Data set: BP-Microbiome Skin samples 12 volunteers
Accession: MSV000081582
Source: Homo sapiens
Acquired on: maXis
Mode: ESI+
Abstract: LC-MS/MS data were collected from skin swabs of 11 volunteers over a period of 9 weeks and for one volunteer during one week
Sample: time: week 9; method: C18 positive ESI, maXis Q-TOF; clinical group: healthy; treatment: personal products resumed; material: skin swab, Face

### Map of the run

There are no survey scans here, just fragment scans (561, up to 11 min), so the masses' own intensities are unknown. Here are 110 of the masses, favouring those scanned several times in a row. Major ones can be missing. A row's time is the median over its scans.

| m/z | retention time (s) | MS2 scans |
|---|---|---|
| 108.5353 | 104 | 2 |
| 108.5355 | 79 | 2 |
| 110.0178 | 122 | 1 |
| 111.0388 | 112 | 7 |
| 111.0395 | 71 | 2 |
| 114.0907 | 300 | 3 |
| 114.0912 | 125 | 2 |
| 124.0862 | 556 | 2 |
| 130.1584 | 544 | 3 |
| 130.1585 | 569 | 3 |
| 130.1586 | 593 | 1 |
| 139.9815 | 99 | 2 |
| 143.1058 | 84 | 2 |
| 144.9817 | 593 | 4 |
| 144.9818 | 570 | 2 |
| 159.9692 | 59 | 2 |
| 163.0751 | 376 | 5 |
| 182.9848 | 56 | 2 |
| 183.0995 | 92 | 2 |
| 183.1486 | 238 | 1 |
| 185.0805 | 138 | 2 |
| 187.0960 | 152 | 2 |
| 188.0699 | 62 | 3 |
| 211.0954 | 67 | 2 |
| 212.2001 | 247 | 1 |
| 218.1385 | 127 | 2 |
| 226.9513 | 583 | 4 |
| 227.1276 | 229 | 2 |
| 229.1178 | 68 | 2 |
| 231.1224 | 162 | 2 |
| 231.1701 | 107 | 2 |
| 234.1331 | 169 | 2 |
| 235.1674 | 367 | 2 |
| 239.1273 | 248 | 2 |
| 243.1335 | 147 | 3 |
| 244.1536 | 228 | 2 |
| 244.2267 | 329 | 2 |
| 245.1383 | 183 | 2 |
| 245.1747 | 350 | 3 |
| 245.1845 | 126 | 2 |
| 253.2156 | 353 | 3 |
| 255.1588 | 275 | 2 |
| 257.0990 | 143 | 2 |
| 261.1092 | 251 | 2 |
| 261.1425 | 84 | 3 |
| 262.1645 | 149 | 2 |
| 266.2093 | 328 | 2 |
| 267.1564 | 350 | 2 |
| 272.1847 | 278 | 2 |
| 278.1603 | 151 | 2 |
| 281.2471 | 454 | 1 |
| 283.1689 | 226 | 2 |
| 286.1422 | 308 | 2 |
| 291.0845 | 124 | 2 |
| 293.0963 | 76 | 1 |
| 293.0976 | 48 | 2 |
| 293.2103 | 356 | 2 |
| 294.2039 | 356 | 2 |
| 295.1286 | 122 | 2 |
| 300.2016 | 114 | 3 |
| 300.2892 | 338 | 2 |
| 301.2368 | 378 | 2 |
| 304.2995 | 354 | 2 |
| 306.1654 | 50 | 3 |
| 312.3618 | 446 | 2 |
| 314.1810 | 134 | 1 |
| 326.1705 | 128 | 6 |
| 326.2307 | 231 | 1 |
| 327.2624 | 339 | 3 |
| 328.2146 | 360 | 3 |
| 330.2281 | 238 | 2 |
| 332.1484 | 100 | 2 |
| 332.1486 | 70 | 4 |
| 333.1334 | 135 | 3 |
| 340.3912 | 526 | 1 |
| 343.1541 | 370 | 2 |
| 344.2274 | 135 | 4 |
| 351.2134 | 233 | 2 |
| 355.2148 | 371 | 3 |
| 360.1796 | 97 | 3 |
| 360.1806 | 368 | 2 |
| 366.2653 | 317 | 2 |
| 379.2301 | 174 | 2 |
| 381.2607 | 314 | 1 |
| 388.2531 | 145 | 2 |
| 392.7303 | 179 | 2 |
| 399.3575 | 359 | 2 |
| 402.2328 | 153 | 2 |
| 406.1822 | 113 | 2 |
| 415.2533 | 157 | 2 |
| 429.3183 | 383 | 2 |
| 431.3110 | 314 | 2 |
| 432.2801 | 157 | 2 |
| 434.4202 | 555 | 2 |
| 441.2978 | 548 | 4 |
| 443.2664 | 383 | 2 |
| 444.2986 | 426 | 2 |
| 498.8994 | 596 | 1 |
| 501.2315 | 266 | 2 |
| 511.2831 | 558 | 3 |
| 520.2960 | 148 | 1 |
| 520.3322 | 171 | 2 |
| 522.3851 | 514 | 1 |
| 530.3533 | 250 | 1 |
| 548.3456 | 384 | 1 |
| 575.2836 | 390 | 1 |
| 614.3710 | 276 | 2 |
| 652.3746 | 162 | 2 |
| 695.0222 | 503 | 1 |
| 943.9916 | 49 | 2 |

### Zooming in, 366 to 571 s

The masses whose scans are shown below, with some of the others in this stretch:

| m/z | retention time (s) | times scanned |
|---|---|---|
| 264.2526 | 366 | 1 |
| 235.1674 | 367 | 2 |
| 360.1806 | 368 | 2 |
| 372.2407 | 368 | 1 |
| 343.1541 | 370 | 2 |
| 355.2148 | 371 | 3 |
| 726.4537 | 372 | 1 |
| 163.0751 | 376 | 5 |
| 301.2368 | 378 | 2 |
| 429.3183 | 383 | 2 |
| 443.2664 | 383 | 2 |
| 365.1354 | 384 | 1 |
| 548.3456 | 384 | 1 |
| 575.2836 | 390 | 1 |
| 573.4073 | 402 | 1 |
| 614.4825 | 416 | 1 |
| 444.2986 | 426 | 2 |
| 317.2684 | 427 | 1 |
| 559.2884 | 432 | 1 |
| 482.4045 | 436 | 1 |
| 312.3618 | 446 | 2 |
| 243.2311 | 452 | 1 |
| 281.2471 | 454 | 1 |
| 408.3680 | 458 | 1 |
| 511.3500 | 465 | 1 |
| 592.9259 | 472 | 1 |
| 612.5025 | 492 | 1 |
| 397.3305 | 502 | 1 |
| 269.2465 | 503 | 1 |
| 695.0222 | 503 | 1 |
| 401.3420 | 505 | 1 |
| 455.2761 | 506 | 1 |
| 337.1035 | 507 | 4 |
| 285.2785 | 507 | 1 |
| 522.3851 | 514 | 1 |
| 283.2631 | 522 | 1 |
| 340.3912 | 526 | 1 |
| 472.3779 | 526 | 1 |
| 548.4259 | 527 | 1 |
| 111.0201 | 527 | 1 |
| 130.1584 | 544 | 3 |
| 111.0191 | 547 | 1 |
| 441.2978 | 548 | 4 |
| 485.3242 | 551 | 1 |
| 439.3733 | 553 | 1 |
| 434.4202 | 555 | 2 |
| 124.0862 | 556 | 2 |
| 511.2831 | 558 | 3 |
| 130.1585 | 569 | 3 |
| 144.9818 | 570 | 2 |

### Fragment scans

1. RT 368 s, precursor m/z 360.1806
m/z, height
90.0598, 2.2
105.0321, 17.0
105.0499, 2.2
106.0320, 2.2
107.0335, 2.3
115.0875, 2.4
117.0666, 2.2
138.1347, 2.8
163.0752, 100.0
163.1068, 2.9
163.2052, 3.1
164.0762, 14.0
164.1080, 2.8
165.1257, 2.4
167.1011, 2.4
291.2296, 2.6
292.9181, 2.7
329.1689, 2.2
Ion formula C20H26NO5+; adduct and structure open. This scan alone may not settle the call. (p = 0.91).
Peak assignments:
105.0321 C7H5O+
163.0752 C10H11O2+ loss of C10H15NO3

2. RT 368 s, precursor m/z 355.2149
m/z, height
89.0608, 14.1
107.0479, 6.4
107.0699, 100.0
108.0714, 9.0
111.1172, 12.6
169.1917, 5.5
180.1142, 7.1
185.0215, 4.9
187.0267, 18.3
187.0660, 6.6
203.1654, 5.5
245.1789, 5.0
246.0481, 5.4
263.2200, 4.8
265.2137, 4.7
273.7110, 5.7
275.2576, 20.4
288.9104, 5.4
Tentative composition C16H35O6S+. (p = 0.57). Likely class: Organic sulfuric acids and derivatives.
Peak assignments:
89.0608 C4H9O2+
107.0479 C7H7O+
107.0699 C4H11O3+
111.1172 C8H15+
187.0267 C4H11O6S+ loss of C12H24
203.1654 C11H23O3+ loss of C5H12O3S
263.2200 C14H31O4+ loss of C2H4O2S
275.2576 C16H35O3+ loss of SO3
Possible structures for C16H34O6S [M+H]+ (probability):
2-(2-dodecoxyethoxy)ethyl hydrogen sulfate, CCCCCCCCCCCCOCCOCCOS(=O)(=O)O 0.38
dodecyl 2-(2-hydroxyethoxy)ethyl sulfate, CCCCCCCCCCCCOS(=O)(=O)OCCOCCO 0.08
4-[2-[2-(2-ethylhexoxy)ethoxy]ethoxy]butane-1-sulfonic acid, CCCCC(CC)COCCOCCOCCCCS(=O)(=O)O 0.04
not listed 0.50

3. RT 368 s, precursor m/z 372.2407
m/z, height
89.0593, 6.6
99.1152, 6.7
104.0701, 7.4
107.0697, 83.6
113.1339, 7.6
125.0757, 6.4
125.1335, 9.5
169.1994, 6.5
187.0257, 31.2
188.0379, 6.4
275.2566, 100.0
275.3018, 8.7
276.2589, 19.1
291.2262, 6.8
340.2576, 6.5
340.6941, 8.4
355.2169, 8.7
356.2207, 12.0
[M+NH4]+ of C16H34O6S; a weak lead is 2-(2-dodecoxyethoxy)ethyl hydrogen sulfate, CCCCCCCCCCCCOCCOCCOS(=O)(=O)O or something close to it. (p = 0.59). Likely class: Organic sulfuric acids and derivatives.
Peak assignments:
89.0593 C4H9O2+
107.0697 C4H11O3+
125.1335 C9H17+
187.0257 C4H11O6S+ loss of C12H27N
275.2566 C16H35O3+ loss of H3NO3S
355.2169 C16H35O6S+ loss of NH3

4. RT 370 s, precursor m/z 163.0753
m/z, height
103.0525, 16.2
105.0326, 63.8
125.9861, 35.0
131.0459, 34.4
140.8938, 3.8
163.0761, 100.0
Ion C10H11O2+, likely [M+H]+ of C10H10O2; structure open.

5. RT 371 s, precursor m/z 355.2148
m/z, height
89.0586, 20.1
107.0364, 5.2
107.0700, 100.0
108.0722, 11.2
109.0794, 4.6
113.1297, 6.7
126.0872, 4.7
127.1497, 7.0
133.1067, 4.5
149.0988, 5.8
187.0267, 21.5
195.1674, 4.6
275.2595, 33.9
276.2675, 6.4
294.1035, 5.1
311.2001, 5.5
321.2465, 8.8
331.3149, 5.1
Appears at about the same time as scan 3, and together they fit one molecule, C16H34O6S, as [M+NH4]+ there and [M+H]+ here. The ion is then C16H35O6S+.
Peak assignments:
89.0586 C4H9O2+
107.0700 C4H11O3+
149.0988 C7H17OS+
187.0267 C4H11O6S+ loss of C12H24
275.2595 C16H35O3+ loss of SO3
Possible structures for C16H34O6S [M+H]+ (probability):
2-(2-dodecoxyethoxy)ethyl hydrogen sulfate, CCCCCCCCCCCCOCCOCCOS(=O)(=O)O 0.38
dodecyl 2-(2-hydroxyethoxy)ethyl sulfate, CCCCCCCCCCCCOS(=O)(=O)OCCOCCO 0.11
not listed 0.51

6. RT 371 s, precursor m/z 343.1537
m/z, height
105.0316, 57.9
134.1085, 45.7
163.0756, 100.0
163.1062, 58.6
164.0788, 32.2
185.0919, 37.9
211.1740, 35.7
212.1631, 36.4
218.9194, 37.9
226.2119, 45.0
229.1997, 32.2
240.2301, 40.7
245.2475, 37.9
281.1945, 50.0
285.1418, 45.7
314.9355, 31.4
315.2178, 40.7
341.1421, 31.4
Tentative composition C20H23O5+. Some main peaks are unassigned, so the spectrum may be mixed.

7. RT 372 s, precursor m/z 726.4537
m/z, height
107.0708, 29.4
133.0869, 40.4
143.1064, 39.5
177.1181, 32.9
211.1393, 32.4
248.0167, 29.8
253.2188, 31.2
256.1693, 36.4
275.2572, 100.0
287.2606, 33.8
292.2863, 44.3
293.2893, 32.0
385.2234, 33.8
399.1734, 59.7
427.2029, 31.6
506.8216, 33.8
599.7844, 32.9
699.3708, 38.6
Tentative composition C32H72NO12S2+. Another ion of the same compound would help confirm this.

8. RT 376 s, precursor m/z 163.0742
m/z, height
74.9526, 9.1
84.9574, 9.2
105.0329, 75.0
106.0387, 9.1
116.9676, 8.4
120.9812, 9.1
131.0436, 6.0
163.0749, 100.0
Ion C10H11O2+, likely [M+H]+ of C10H10O2; structure open. This scan alone may not settle the call. (p = 0.88).
Peak assignments:
105.0329 C7H5O+ loss of C3H6O
163.0749 C10H11O2+ (precursor)
Possible structures for C10H10O2 [M+H]+ (probability):
Benzoylacetone, CC(=O)CC(=O)c1ccccc1 0.24
Allyl benzoate, C=CCOC(=O)c1ccccc1 0.15
1-(7-methoxycyclohepta-1,3,4,6-tetraen-1-yl)ethanone, COC1=CC=C=CC=C1C(C)=O 0.14
not listed 0.47

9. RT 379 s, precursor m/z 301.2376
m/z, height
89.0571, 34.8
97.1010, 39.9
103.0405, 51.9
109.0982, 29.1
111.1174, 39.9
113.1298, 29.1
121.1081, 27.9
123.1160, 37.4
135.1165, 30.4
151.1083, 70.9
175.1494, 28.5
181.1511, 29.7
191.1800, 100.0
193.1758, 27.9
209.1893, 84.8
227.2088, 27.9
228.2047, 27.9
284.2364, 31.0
Ion C17H33O4+, likely [M+H]+ of C17H32O4; structure open. Some main peaks are unassigned, so the spectrum may be mixed.

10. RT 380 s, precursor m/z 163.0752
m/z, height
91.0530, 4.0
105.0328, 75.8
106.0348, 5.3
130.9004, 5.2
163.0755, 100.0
Ion C10H11O2+, likely [M+H]+ of C10H10O2; structure open. (p = 0.79).
Peak assignments:
91.0530 C7H7+ loss of C3H4O2
105.0328 C7H5O+ loss of C3H6O
163.0755 C10H11O2+ (precursor)
Possible structures for C10H10O2 [M+H]+ (probability):
Benzoylacetone, CC(=O)CC(=O)c1ccccc1 0.25
Allyl benzoate, C=CCOC(=O)c1ccccc1 0.18
5-ethoxy-2-benzofuran, CCOc1ccc2cocc2c1 0.12
not listed 0.45

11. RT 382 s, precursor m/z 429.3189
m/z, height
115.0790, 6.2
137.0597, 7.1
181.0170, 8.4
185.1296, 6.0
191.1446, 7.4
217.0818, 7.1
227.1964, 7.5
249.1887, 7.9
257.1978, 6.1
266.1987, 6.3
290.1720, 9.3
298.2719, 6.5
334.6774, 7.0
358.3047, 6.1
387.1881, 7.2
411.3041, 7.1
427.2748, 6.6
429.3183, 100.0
Tentative composition C22H46NaO6+. Another ion of the same compound would help confirm this.

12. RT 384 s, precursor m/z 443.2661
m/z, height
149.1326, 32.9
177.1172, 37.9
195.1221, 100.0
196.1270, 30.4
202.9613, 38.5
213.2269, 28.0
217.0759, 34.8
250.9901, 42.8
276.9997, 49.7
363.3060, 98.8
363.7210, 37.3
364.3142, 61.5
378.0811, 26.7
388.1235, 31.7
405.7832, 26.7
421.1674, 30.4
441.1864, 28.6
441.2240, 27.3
Tentative composition C20H43O8S+. This scan alone may not settle the call. Some main peaks are unassigned, so the spectrum may be mixed.

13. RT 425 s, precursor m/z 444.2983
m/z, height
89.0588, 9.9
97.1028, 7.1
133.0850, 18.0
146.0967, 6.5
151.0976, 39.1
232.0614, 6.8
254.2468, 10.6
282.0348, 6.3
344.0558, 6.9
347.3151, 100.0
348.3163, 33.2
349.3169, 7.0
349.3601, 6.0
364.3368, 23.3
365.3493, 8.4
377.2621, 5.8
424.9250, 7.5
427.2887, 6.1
Ion C20H46NO7S+, likely [M+NH4]+ of C20H42O7S; structure open. (p = 0.91). Likely class: Organic sulfuric acids and derivatives.
Peak assignments:
89.0588 C4H9O2+
133.0850 C6H13O3+
151.0976 C6H15O4+
347.3151 C20H43O4+ loss of H3NO3S
Possible structures for C20H42O7S [M+NH4]+ (probability):
2-[2-(2-tetradecoxyethoxy)ethoxy]ethyl hydrogen sulfate, CCCCCCCCCCCCCCOCCOCCOCCOS(=O)(=O)O 0.50
not listed 0.50

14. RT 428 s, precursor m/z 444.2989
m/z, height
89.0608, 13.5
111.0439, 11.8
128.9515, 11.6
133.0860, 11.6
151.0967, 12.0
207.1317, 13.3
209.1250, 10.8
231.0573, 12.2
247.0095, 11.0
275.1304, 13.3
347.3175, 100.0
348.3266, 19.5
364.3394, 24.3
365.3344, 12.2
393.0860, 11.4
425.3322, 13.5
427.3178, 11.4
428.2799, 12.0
[M+NH4]+ of C20H42O7S; a weak lead is 2-[2-(2-tetradecoxyethoxy)ethoxy]ethyl hydrogen sulfate, CCCCCCCCCCCCCCOCCOCCOCCOS(=O)(=O)O or something close to it.

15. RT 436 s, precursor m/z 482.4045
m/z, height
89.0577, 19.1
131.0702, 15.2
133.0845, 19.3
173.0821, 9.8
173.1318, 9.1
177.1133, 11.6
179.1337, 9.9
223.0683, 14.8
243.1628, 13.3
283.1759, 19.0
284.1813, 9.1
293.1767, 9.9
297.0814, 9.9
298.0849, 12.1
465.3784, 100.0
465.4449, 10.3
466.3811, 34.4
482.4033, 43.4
Ion C25H56NO7+, likely [M+NH4]+ of C25H52O7; structure open. (p = 0.84). Likely class: Organooxygen compounds. This scan alone may not settle the call.
Peak assignments:
131.0702 C6H11O3+
173.0821 C8H13O4+
173.1318 C13H17+
283.1759 C12H27O7+ loss of C13H29N
465.3784 C25H53O7+ loss of NH3
482.4033 C25H56NO7+ (precursor)
Possible structures for C25H52O7 [M+NH4]+ (probability):
CCCCCCCCCCCCCOCCOCCOCCOCCOCCOCCO 0.27
CC(C)CCCCCCCCCCOCCOCCOCCOCCOCCOCCO 0.12
not listed 0.61

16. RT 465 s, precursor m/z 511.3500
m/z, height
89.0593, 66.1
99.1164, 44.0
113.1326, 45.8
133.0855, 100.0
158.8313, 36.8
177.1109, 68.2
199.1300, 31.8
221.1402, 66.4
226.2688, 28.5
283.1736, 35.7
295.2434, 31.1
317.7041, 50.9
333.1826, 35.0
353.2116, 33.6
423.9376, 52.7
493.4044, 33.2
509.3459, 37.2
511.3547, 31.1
Low-mass fragments fit 113.1326 C8H17+, 99.1164 C7H15+, 89.0593 C4H9O2+. Often a marker: 89.0593 (polyethylene glycol unit); isomers are possible.

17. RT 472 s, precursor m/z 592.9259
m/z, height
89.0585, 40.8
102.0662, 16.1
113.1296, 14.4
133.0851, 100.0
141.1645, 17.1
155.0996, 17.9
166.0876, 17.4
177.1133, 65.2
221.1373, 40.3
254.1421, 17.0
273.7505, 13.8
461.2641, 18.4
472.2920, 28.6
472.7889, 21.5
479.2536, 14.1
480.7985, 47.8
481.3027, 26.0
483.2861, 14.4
Low-mass fragments fit 141.1645 C10H21+, 89.0585 C4H9O2+. Often a marker: 89.0585 (polyethylene glycol unit); isomers are possible.

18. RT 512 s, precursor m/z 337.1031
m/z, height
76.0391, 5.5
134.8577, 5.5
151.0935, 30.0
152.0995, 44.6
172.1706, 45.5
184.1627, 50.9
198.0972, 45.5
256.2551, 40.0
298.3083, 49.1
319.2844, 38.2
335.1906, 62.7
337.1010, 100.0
Low-mass fragments fit 76.0391 C2H6NO2+.

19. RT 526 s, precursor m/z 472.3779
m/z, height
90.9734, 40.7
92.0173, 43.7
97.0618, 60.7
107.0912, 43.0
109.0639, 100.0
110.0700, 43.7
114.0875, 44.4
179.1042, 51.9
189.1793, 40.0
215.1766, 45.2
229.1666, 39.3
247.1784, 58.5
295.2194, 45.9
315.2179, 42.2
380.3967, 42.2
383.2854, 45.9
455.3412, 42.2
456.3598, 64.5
Tentative composition C30H50NO3+. Some main peaks are unassigned, so the spectrum may be mixed.

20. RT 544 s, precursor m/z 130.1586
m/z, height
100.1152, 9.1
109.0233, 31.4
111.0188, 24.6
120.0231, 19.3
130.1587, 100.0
Ion formula C8H20N+; adduct and structure open. This scan alone may not settle the call.

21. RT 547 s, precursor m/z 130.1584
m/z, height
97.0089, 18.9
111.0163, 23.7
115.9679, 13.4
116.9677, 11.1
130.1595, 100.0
Tentative composition C8H20N+. This scan alone may not settle the call.

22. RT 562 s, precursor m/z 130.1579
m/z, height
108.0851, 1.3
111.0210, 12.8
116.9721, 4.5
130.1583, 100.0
Tentative composition C8H20N+. This scan alone may not settle the call.

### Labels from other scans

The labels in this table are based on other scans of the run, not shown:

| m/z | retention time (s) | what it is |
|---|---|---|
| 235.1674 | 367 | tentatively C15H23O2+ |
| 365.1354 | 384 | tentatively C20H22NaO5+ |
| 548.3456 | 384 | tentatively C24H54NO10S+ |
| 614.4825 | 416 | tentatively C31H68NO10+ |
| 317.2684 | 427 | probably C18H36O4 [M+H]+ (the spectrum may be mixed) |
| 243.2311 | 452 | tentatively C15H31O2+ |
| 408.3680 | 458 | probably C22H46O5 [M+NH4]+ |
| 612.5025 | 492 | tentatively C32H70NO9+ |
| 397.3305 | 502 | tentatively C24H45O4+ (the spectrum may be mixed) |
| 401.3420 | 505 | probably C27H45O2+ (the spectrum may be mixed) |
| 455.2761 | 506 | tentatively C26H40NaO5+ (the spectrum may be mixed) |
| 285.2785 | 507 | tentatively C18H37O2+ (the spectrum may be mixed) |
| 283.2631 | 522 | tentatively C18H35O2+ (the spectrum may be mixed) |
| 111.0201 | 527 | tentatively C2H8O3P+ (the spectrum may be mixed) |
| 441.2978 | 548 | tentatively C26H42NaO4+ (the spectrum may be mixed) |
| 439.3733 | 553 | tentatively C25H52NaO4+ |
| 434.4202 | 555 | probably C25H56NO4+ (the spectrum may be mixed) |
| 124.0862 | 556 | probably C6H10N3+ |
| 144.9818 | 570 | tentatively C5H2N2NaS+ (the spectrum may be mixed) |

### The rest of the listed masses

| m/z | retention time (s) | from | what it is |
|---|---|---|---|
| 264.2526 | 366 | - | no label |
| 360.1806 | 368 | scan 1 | probably C20H26NO5+ |
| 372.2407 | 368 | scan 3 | tentatively 2-(2-dodecoxyethoxy)ethyl hydrogen sulfate or an isomer, C16H34O6S [M+NH4]+, usually a lab contaminant |
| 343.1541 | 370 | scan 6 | tentatively C20H23O5+ (the spectrum may be mixed) |
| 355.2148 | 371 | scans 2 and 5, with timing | probably [M+H]+ of the molecule that gives 372.2407 (tentatively 2-(2-dodecoxyethoxy)ethyl hydrogen sulfate or an isomer), usually a lab contaminant |
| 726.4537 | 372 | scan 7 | tentatively C32H72NO12S2+ |
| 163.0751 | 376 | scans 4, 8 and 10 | probably C10H10O2 [M+H]+ |
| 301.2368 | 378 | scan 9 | probably C17H32O4 [M+H]+ (the spectrum may be mixed) |
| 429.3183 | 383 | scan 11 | tentatively C22H46NaO6+ |
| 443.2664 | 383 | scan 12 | tentatively C20H43O8S+ (the spectrum may be mixed) |
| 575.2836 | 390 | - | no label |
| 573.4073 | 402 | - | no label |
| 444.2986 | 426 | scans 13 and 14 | tentatively 2-[2-(2-tetradecoxyethoxy)ethoxy]ethyl hydrogen sulfate or an isomer, C20H42O7S [M+NH4]+, usually a lab contaminant |
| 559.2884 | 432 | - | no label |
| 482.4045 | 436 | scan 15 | probably C25H52O7 [M+NH4]+ |
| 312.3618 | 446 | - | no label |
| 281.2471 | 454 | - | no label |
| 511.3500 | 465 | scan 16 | no label |
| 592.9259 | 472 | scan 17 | no label |
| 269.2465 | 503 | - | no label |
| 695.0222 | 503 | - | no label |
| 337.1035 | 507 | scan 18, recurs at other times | no label (perhaps background, or a peak's tail) |
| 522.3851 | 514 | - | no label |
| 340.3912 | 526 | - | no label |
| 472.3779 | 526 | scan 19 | tentatively C30H50NO3+ (the spectrum may be mixed) |
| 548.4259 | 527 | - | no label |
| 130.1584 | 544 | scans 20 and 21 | probably C8H20N+ |
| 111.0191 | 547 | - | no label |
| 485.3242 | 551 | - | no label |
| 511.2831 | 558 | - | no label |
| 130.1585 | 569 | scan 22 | tentatively C8H20N+ |

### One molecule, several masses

- At 368 s, 2 masses probably come from one molecule, tentatively 2-(2-dodecoxyethoxy)ethyl hydrogen sulfate or an isomer (C16H34O6S), usually a lab contaminant: 372.2407 [M+NH4]+ and 355.2148 [M+H]+.